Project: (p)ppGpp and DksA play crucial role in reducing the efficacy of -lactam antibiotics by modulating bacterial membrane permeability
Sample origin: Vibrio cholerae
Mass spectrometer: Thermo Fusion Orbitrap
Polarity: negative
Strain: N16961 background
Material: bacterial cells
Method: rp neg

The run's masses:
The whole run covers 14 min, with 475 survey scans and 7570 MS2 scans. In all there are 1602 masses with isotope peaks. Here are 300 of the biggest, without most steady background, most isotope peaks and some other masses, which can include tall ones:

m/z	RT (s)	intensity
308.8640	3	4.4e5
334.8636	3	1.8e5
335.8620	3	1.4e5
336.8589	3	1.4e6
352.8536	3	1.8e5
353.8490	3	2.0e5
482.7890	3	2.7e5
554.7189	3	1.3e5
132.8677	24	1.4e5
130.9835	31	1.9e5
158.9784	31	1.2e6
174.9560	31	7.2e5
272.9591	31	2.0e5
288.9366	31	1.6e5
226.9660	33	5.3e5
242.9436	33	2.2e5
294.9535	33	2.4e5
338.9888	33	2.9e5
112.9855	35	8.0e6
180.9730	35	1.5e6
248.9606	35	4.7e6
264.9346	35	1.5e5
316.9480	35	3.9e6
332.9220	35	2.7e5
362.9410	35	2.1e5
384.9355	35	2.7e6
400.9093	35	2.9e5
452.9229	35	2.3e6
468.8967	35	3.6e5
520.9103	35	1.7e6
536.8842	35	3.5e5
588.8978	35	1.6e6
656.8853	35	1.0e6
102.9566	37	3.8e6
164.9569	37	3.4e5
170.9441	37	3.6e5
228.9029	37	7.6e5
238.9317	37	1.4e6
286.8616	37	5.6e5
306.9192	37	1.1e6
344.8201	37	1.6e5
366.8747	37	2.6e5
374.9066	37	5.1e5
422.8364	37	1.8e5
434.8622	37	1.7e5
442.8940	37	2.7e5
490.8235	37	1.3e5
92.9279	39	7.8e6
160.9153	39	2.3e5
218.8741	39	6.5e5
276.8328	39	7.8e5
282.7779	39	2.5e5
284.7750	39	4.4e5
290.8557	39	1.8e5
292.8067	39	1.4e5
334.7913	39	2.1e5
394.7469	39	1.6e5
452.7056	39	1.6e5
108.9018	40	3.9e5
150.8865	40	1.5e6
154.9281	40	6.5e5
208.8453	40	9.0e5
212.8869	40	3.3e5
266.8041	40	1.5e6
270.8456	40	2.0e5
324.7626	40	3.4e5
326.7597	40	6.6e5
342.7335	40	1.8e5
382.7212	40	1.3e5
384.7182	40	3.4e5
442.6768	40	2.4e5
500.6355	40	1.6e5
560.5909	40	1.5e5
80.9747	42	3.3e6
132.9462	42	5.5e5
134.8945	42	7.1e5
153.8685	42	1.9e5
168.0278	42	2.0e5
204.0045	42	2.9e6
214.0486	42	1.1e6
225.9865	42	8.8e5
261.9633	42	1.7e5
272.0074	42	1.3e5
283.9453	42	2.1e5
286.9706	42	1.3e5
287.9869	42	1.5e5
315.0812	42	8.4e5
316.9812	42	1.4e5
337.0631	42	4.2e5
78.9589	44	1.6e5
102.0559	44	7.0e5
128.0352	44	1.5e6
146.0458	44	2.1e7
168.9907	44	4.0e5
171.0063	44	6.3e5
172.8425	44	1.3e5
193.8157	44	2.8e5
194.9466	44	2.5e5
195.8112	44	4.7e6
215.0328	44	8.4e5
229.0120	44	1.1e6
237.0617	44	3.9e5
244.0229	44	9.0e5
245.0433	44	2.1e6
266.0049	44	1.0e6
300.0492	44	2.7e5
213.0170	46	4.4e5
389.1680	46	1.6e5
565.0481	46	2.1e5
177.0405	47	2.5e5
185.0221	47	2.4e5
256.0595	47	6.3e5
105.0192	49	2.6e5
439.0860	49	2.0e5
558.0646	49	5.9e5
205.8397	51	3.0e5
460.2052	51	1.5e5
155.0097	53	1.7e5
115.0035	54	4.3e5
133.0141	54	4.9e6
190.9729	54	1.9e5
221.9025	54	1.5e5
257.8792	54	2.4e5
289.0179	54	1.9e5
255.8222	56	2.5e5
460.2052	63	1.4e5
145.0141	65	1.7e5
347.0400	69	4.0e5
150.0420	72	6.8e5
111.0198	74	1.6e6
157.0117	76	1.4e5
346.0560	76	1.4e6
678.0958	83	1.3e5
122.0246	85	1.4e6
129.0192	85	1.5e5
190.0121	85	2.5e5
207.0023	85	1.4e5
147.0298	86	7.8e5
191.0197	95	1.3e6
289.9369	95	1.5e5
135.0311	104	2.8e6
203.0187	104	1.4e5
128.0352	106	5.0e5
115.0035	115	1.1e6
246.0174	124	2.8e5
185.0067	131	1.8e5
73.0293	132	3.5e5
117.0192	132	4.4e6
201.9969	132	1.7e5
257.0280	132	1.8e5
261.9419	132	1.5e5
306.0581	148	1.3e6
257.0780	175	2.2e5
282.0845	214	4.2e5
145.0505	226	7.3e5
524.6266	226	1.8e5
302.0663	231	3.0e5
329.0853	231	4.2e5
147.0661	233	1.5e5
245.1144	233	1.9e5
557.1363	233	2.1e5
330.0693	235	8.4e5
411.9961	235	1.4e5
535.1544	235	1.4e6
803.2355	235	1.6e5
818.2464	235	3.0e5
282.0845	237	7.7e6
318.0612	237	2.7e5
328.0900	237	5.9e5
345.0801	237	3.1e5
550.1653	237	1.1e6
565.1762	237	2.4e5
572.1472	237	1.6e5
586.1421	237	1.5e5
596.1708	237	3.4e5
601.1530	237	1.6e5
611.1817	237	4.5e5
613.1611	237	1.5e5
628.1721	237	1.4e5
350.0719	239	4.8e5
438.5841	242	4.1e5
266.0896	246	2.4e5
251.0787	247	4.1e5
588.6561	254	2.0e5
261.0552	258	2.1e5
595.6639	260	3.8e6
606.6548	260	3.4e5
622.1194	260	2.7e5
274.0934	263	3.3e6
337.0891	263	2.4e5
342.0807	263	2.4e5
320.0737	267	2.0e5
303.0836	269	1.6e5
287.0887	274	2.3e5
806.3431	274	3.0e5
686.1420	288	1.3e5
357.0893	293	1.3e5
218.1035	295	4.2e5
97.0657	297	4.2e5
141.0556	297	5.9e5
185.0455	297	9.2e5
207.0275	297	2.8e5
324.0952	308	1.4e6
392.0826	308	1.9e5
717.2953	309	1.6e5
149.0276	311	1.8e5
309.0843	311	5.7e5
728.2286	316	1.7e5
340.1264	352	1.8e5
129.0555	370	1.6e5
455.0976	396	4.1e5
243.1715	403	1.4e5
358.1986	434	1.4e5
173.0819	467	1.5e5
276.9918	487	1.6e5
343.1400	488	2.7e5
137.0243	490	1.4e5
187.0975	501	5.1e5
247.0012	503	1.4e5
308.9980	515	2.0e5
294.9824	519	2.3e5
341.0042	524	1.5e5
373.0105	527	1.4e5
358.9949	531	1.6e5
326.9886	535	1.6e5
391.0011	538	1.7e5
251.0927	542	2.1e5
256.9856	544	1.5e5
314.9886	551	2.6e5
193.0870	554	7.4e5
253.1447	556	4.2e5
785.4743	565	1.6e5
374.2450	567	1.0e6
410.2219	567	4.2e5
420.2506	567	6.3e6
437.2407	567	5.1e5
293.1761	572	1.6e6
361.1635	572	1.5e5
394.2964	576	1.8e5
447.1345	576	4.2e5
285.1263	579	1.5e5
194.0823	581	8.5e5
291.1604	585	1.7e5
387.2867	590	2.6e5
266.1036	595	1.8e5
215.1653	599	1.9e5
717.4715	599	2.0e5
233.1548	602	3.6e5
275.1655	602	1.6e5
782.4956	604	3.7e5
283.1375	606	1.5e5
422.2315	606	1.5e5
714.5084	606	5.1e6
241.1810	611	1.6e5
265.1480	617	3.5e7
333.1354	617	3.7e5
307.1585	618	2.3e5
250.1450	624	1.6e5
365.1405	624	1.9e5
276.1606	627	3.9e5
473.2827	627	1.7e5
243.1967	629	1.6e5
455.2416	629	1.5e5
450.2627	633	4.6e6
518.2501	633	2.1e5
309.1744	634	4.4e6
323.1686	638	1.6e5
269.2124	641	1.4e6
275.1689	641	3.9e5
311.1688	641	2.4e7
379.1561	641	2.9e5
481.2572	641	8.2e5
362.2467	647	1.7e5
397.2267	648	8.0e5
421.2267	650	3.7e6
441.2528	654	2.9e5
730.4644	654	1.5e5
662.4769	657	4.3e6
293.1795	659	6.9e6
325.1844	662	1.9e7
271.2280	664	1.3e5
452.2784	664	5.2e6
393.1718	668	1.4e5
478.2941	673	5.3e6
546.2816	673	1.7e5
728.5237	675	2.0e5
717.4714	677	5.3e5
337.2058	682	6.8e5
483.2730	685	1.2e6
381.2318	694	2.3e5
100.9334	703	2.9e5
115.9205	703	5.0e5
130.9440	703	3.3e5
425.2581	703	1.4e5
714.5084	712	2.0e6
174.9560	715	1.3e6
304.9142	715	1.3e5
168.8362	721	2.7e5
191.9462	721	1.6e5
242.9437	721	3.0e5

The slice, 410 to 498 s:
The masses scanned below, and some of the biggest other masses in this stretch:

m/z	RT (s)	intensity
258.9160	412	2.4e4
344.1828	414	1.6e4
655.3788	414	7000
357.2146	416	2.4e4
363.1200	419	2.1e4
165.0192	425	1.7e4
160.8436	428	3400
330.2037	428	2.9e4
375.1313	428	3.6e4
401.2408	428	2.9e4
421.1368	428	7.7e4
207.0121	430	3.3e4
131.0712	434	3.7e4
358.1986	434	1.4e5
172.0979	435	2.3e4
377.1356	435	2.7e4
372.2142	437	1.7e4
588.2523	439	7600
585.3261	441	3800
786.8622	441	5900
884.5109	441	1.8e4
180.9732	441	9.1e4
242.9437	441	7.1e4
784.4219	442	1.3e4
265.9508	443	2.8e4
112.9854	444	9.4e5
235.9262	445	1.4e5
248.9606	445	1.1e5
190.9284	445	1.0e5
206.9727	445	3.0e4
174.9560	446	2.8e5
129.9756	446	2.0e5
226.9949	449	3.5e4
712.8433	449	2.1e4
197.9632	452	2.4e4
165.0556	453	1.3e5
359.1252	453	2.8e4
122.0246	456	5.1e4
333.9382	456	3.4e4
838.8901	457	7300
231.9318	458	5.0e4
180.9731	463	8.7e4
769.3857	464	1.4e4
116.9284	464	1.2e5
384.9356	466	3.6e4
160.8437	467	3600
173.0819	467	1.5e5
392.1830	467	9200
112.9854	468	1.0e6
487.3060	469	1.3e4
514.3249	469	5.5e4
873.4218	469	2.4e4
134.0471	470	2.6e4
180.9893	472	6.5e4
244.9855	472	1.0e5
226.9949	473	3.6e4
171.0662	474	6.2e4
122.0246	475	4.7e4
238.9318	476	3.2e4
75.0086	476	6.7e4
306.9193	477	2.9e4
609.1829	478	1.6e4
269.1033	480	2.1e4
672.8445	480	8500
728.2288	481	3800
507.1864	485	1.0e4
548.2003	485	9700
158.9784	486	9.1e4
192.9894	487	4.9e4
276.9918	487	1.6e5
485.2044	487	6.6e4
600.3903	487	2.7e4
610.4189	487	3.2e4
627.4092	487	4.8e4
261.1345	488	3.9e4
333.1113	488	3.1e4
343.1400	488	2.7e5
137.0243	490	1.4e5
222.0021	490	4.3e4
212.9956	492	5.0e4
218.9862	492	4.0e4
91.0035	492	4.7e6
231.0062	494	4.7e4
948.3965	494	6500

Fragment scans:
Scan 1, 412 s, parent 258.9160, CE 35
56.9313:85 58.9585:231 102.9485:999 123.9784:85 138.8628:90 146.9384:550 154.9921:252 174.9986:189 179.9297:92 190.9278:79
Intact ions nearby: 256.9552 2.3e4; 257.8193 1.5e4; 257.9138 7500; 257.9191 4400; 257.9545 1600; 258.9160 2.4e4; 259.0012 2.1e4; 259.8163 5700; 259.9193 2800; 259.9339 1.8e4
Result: Likely inorganic or metal-containing ion. (p = 0.80)

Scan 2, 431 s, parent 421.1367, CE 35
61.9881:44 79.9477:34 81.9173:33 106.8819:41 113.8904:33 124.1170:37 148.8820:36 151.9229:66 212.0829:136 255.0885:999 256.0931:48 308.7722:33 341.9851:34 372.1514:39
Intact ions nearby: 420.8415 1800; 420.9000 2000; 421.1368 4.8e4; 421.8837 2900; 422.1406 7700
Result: Candidate ion formulas, none certain: C18H21N4O8-, score 0.67. If C18H21N4O8-: fragments: 255.0885 C13H11N4O2-, 212.0829 C12H10N3O-.

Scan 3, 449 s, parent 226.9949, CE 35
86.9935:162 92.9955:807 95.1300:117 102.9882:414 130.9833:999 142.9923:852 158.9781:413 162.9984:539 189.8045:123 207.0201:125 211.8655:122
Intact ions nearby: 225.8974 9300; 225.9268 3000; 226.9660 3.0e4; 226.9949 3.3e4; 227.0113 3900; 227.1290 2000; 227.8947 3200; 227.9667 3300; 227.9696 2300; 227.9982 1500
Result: Tentative composition C5H2F7O2-. The call may need more than this one scan. Some main peaks are unassigned, so the spectrum may be mixed. The spectrum may be mixed.

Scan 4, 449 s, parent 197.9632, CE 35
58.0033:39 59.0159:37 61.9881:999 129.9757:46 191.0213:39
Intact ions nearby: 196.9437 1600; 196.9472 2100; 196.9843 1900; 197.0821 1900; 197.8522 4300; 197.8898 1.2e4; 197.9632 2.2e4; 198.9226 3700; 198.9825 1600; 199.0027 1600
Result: Probably not a sample metabolite as such: salt cluster ion, C2H2NO7Na2-. (p = 0.96)

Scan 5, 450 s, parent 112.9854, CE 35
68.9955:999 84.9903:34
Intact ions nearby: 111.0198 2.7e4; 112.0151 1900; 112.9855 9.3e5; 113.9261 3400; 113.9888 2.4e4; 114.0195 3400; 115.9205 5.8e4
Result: [M-H]- of C2HF3O2, probably Trifluoroacetic acid, O=C(O)C(F)(F)F. (p = 0.81).
Ranked candidates for C2HF3O2 [M-H]-:
Trifluoroacetic acid, O=C(O)C(F)(F)F (0.81)
something else (0.19)
Assigned peaks:
68.9955 CF3- (CO2 lost)

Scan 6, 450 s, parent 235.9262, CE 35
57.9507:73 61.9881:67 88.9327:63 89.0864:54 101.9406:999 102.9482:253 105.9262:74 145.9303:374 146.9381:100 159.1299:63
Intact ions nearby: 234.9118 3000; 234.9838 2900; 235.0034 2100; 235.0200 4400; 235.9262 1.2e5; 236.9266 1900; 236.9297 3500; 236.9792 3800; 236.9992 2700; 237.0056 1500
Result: Likely inorganic or metal-containing ion. (p = 0.80)

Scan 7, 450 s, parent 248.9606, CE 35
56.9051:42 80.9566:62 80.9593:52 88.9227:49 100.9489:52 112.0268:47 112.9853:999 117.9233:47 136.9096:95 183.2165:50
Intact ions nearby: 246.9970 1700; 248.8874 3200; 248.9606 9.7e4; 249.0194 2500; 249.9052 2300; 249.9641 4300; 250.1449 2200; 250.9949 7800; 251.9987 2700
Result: Likely inorganic or metal-containing ion. (p = 0.65)

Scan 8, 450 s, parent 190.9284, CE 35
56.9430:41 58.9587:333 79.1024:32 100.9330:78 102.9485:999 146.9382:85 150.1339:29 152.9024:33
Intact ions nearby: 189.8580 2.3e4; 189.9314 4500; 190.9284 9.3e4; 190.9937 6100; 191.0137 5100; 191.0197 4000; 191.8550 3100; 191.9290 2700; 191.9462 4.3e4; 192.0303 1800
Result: Likely inorganic or metal-containing ion. (p = 0.80)

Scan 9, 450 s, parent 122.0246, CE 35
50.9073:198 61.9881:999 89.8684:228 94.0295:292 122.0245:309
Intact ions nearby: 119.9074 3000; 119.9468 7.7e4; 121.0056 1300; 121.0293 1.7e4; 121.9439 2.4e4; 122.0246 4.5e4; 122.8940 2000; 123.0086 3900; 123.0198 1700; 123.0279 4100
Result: Tentative composition C6H4NO2-. A better scan would help confirm this. Some main peaks are unassigned, so the spectrum may be mixed.

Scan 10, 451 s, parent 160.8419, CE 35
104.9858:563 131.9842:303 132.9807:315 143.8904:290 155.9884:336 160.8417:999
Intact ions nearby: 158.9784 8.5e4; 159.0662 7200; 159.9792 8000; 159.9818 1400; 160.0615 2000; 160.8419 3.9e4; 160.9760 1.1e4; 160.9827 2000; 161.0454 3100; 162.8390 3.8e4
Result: Likely inorganic or metal-containing ion. A better scan would help confirm this. (p = 0.78)

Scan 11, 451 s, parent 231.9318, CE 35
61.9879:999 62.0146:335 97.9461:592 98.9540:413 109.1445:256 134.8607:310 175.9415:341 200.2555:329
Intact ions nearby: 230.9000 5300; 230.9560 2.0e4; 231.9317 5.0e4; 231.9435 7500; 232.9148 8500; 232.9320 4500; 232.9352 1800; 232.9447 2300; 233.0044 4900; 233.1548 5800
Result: Likely inorganic or metal-containing ion. A better scan would help confirm this. (p = 0.78)

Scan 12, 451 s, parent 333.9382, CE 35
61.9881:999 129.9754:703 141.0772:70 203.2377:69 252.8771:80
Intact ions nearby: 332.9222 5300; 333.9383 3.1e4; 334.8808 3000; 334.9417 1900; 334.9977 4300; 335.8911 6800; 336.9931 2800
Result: Probably not a sample metabolite as such: salt cluster ion, C4NO7F6Na2-. A better scan would help confirm this. (p = 0.95)

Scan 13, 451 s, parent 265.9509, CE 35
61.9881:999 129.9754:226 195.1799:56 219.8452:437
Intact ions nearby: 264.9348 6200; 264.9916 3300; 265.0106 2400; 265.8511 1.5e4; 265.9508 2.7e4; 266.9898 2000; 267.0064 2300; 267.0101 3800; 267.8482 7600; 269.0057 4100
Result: Probably not a sample metabolite as such: salt cluster ion, C3H3NO9Na3-. (p = 0.97)

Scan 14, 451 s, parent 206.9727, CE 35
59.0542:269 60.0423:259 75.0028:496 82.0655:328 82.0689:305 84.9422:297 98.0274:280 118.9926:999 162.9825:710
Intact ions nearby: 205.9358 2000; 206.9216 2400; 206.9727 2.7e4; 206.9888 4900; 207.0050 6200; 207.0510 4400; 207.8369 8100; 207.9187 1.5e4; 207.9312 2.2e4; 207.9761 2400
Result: Likely inorganic or metal-containing ion. A better scan would help confirm this. (p = 0.78)

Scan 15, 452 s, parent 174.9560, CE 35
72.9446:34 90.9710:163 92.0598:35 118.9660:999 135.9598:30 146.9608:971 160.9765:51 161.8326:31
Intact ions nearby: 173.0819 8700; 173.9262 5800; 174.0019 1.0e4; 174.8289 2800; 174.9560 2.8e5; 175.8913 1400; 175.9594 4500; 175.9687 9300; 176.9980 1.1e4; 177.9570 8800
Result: Probably not a sample metabolite as such: calcium adduct ion, CaC3H3O6-. (p = 0.89)

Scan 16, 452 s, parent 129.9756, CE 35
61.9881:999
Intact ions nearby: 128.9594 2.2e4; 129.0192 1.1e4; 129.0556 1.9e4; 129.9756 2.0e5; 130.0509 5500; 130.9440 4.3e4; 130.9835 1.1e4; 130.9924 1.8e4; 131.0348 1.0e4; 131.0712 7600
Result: Likely inorganic or metal-containing ion. A better scan would help confirm this. (p = 0.78)

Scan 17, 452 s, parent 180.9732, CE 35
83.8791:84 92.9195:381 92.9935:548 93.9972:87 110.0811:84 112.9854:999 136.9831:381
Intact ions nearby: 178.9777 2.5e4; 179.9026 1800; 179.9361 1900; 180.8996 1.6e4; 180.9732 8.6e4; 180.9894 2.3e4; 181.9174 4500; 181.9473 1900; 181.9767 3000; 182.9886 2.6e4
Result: [M-H+HCOONa]- of C2HF3O2, probably Trifluoroacetic acid, O=C(O)C(F)(F)F. This ion alone may not settle the call. (p = 0.71).
Assigned peaks:
112.9854 C2F3O2- (CHNaO2 lost)
136.9831 C2HF3NaO2- (CO2 lost)

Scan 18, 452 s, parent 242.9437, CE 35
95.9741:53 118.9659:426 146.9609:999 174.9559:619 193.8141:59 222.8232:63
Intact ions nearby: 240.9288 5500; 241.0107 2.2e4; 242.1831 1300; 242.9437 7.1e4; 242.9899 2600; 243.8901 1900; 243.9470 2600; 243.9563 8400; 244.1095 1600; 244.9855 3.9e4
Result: Likely inorganic or metal-containing ion. A better scan would help confirm this. (p = 0.78)

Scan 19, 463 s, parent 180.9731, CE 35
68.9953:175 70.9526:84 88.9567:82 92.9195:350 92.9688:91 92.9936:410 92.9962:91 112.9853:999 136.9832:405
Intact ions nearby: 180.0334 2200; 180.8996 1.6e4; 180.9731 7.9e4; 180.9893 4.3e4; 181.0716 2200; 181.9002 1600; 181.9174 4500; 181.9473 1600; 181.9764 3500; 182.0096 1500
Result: [M-H+HCOONa]- of C2HF3O2, probably Trifluoroacetic acid, O=C(O)C(F)(F)F. This ion alone may not settle the call. (p = 0.75).
Assigned peaks:
68.9953 CF3-
112.9853 C2F3O2- (CHNaO2 lost)
136.9832 C2HF3NaO2- (CO2 lost)

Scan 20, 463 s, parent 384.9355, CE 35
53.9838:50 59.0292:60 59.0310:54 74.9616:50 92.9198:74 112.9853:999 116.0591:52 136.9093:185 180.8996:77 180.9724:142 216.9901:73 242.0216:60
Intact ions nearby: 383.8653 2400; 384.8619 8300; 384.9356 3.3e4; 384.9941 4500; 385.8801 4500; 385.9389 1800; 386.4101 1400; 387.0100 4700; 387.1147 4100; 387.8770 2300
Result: Probably not a sample metabolite as such: salt cluster ion, C6O6F9Na2-. (p = 0.94)

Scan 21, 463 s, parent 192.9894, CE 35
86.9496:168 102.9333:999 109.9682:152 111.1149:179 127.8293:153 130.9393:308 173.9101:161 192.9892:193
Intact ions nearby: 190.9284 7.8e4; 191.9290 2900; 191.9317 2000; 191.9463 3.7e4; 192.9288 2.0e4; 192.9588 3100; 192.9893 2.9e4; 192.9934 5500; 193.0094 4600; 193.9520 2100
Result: Likely inorganic or metal-containing ion. (p = 0.80) The spectrum may be mixed.

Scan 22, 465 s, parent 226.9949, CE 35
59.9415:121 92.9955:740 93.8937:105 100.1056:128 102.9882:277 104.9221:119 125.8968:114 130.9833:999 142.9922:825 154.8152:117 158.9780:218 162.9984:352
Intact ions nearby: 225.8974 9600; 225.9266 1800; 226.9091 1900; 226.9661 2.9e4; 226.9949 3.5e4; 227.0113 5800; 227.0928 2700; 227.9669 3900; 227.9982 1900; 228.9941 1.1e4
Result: Tentative composition C5H2F7O2-. The call may need more than this one scan. Some main peaks are unassigned, so the spectrum may be mixed. The spectrum may be mixed.

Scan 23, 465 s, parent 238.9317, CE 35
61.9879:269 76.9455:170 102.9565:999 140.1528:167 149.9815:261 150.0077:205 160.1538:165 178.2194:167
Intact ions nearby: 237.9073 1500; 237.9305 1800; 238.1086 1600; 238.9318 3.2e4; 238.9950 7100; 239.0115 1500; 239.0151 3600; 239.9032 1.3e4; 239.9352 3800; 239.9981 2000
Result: Likely inorganic or metal-containing ion. A better scan would help confirm this. (p = 0.78)

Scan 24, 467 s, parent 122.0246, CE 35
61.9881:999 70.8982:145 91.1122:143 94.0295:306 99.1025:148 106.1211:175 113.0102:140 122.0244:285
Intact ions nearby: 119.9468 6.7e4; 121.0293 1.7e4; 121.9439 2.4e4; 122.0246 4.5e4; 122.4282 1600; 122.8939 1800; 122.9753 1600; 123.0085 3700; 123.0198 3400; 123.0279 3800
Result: Tentative composition C6H4NO2-. A better scan would help confirm this. Some main peaks are unassigned, so the spectrum may be mixed.

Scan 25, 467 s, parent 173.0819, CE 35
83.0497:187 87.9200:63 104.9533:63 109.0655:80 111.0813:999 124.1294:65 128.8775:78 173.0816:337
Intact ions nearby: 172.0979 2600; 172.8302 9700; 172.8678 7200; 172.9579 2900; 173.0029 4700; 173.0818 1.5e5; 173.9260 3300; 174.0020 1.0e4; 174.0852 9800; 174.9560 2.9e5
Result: [M-H]- of C8H14O4, probably Suberic acid, O=C(O)CCCCCCC(=O)O. (p = 0.74).
Ranked candidates for C8H14O4 [M-H]-:
Suberic acid, O=C(O)CCCCCCC(=O)O (0.74)
something else (0.26)
Assigned peaks:
83.0497 C5H7O- (C3H6O3 lost)
109.0655 C7H9O- (CH2O2 + H2O lost)
111.0813 C7H11O- (CH2O3 lost)
173.0816 C8H13O4- (precursor)

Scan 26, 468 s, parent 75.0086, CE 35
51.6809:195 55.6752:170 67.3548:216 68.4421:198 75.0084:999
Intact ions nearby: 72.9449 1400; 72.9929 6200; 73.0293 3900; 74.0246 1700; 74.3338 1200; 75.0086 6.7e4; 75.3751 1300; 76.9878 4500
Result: Composition C2H3O3-; not identified further. May be an in-source fragment.

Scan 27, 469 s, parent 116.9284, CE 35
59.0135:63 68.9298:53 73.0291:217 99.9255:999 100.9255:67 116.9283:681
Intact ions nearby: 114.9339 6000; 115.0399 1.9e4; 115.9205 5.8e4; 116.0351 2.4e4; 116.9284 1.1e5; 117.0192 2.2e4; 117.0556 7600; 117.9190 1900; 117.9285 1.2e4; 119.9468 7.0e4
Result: Likely inorganic or metal-containing ion. A better scan would help confirm this. (p = 0.78)

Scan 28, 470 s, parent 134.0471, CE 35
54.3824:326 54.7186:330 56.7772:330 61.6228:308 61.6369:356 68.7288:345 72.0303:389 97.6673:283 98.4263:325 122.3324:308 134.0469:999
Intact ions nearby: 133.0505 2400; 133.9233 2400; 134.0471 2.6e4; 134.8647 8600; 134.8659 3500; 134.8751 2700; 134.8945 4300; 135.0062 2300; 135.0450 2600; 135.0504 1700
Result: Tentative composition C5H4N5-. A better scan would help confirm this. Some main peaks are unassigned, so the spectrum may be mixed.

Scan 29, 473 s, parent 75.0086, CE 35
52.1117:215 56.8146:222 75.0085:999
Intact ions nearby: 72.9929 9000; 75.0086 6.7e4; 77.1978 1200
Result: Tentative composition C2H3O3-. May be an in-source fragment.

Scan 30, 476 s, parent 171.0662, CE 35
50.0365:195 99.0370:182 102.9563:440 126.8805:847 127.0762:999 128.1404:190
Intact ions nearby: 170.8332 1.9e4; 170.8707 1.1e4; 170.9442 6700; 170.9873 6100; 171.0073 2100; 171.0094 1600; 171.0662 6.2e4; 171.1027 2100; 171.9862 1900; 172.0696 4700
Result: Composition C8H11O4-; not identified further. A better scan would help confirm this. Some main peaks are unassigned, so the spectrum may be mixed.

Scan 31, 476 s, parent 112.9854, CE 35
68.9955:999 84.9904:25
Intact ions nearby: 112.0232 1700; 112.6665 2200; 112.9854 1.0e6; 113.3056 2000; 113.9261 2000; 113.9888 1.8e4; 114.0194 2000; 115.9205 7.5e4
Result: [M-H]- of C2HF3O2, probably Trifluoroacetic acid, O=C(O)C(F)(F)F. (p = 0.81).
Ranked candidates for C2HF3O2 [M-H]-:
Trifluoroacetic acid, O=C(O)C(F)(F)F (0.81)
something else (0.19)
Assigned peaks:
68.9955 CF3- (CO2 lost)

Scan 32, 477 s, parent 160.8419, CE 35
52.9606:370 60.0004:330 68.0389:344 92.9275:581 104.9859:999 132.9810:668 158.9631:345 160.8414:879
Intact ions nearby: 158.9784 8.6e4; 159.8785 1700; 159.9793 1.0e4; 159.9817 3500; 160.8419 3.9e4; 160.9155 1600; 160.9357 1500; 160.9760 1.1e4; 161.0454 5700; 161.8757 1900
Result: Likely inorganic or metal-containing ion. A better scan would help confirm this. (p = 0.78)

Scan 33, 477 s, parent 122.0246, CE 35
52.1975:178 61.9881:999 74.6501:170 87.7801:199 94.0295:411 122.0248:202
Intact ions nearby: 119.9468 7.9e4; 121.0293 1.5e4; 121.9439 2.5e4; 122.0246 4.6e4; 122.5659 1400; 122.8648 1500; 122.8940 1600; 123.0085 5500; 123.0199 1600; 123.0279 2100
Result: Tentative composition C6H4NO2-. Some main peaks are unassigned, so the spectrum may be mixed.

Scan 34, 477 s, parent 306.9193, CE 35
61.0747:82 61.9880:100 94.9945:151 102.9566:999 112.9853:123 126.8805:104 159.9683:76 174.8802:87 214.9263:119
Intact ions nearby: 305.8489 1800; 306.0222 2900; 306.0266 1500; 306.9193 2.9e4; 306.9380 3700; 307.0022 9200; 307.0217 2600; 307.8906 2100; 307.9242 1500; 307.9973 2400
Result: Likely inorganic or metal-containing ion. (p = 0.80)

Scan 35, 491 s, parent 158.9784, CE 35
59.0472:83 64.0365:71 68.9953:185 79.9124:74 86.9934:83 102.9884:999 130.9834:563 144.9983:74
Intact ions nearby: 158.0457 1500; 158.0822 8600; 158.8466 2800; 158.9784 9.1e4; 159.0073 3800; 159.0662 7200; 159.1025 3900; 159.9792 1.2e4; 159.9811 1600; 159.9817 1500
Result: Probably not a sample metabolite as such: magnesium adduct ion, MgC3H3O6-. (p = 0.86)

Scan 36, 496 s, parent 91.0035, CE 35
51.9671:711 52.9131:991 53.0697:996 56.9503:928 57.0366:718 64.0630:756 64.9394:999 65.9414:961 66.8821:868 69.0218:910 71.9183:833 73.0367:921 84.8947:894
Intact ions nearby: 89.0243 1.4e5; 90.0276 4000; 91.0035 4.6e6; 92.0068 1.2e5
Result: Likely inorganic or metal-containing ion. (p = 0.65)

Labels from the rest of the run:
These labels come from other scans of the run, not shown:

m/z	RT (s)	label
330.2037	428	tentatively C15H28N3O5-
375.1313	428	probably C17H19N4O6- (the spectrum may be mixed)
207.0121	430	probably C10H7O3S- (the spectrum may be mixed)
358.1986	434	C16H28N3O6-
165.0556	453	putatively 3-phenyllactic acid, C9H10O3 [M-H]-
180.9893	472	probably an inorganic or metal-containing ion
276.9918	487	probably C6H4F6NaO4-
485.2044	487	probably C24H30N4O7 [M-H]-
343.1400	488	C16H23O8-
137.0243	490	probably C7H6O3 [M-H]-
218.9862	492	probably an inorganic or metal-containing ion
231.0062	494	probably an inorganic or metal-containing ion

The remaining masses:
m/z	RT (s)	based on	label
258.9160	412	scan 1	probably an inorganic or metal-containing ion
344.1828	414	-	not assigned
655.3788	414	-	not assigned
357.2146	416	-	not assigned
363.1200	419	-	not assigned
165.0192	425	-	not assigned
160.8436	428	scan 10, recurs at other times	probably an inorganic or metal-containing ion (perhaps background, or a peak's tail)
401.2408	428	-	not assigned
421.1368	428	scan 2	not assigned
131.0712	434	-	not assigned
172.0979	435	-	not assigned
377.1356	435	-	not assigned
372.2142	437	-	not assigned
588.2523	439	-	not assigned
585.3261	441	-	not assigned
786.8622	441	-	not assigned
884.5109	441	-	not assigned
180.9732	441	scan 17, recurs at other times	likely Trifluoroacetic acid, C2HF3O2 [M-H+HCOONa]-, usually a lab contaminant (perhaps background, or a peak's tail)
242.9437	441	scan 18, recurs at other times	probably an inorganic or metal-containing ion (perhaps background, or a peak's tail)
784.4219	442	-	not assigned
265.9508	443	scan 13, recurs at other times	probably a salt cluster ion (perhaps background, or a peak's tail)
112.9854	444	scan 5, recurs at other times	likely Trifluoroacetic acid, C2HF3O2 [M-H]-, usually a lab contaminant (perhaps background, or a peak's tail)
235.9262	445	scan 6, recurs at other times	probably an inorganic or metal-containing ion (perhaps background, or a peak's tail)
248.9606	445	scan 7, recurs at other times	probably an inorganic or metal-containing ion (perhaps background, or a peak's tail)
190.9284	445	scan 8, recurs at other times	probably an inorganic or metal-containing ion (perhaps background, or a peak's tail)
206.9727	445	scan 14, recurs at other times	probably an inorganic or metal-containing ion (perhaps background, or a peak's tail)
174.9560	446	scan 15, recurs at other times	probably a calcium adduct ion (perhaps background, or a peak's tail)
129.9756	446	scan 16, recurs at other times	probably an inorganic or metal-containing ion (perhaps background, or a peak's tail)
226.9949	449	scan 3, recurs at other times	tentatively C5H2F7O2- (the spectrum may be mixed) (perhaps background, or a peak's tail)
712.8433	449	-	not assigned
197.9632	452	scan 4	probably a salt cluster ion
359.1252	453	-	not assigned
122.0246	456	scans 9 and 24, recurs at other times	tentatively C6H4NO2- (the spectrum may be mixed) (perhaps background, or a peak's tail)
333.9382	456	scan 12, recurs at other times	probably a salt cluster ion (perhaps background, or a peak's tail)
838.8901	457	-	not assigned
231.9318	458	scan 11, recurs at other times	probably an inorganic or metal-containing ion (perhaps background, or a peak's tail)
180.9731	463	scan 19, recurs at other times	likely Trifluoroacetic acid, C2HF3O2 [M-H+HCOONa]-, usually a lab contaminant (perhaps background, or a peak's tail)
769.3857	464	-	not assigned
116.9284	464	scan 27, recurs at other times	probably an inorganic or metal-containing ion (perhaps background, or a peak's tail)
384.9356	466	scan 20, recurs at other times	probably a salt cluster ion (perhaps background, or a peak's tail)
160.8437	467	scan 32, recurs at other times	probably an inorganic or metal-containing ion (perhaps background, or a peak's tail)
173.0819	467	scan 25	likely Suberic acid, C8H14O4 [M-H]-
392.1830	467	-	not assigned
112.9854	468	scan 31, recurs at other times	likely Trifluoroacetic acid, C2HF3O2 [M-H]-, usually a lab contaminant (perhaps background, or a peak's tail)
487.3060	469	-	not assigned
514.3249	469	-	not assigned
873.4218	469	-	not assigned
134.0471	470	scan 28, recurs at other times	tentatively C5H4N5- (the spectrum may be mixed) (perhaps background, or a peak's tail)
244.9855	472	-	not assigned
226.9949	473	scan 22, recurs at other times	tentatively C5H2F7O2- (the spectrum may be mixed) (perhaps background, or a peak's tail)
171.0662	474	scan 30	probably C8H11O4- (the spectrum may be mixed)
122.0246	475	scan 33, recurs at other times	tentatively C6H4NO2- (the spectrum may be mixed) (perhaps background, or a peak's tail)
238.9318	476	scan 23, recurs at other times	probably an inorganic or metal-containing ion (perhaps background, or a peak's tail)
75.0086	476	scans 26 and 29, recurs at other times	probably C2H3O3- (perhaps background, or a peak's tail)
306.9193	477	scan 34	probably an inorganic or metal-containing ion
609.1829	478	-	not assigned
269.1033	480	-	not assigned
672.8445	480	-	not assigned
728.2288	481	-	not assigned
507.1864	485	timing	probably [M+Na-2H]- of the molecule that gives 485.2044 (C24H30N4O7)
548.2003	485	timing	probably [M+NO3]- of the molecule that gives 485.2044 (C24H30N4O7)
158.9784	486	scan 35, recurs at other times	probably a magnesium adduct ion (perhaps background, or a peak's tail)
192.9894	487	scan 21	probably an inorganic or metal-containing ion
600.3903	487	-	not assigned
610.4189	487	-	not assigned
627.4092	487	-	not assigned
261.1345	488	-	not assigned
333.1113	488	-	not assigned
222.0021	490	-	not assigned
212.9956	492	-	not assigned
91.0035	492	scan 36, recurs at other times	probably an inorganic or metal-containing ion (perhaps background, or a peak's tail)
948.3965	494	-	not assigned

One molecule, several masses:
- At 487 s, 3 masses probably come from one molecule, C24H30N4O7: 485.2044 [M-H]-, 548.2003 [M+NO3]- and 507.1864 [M+Na-2H]-.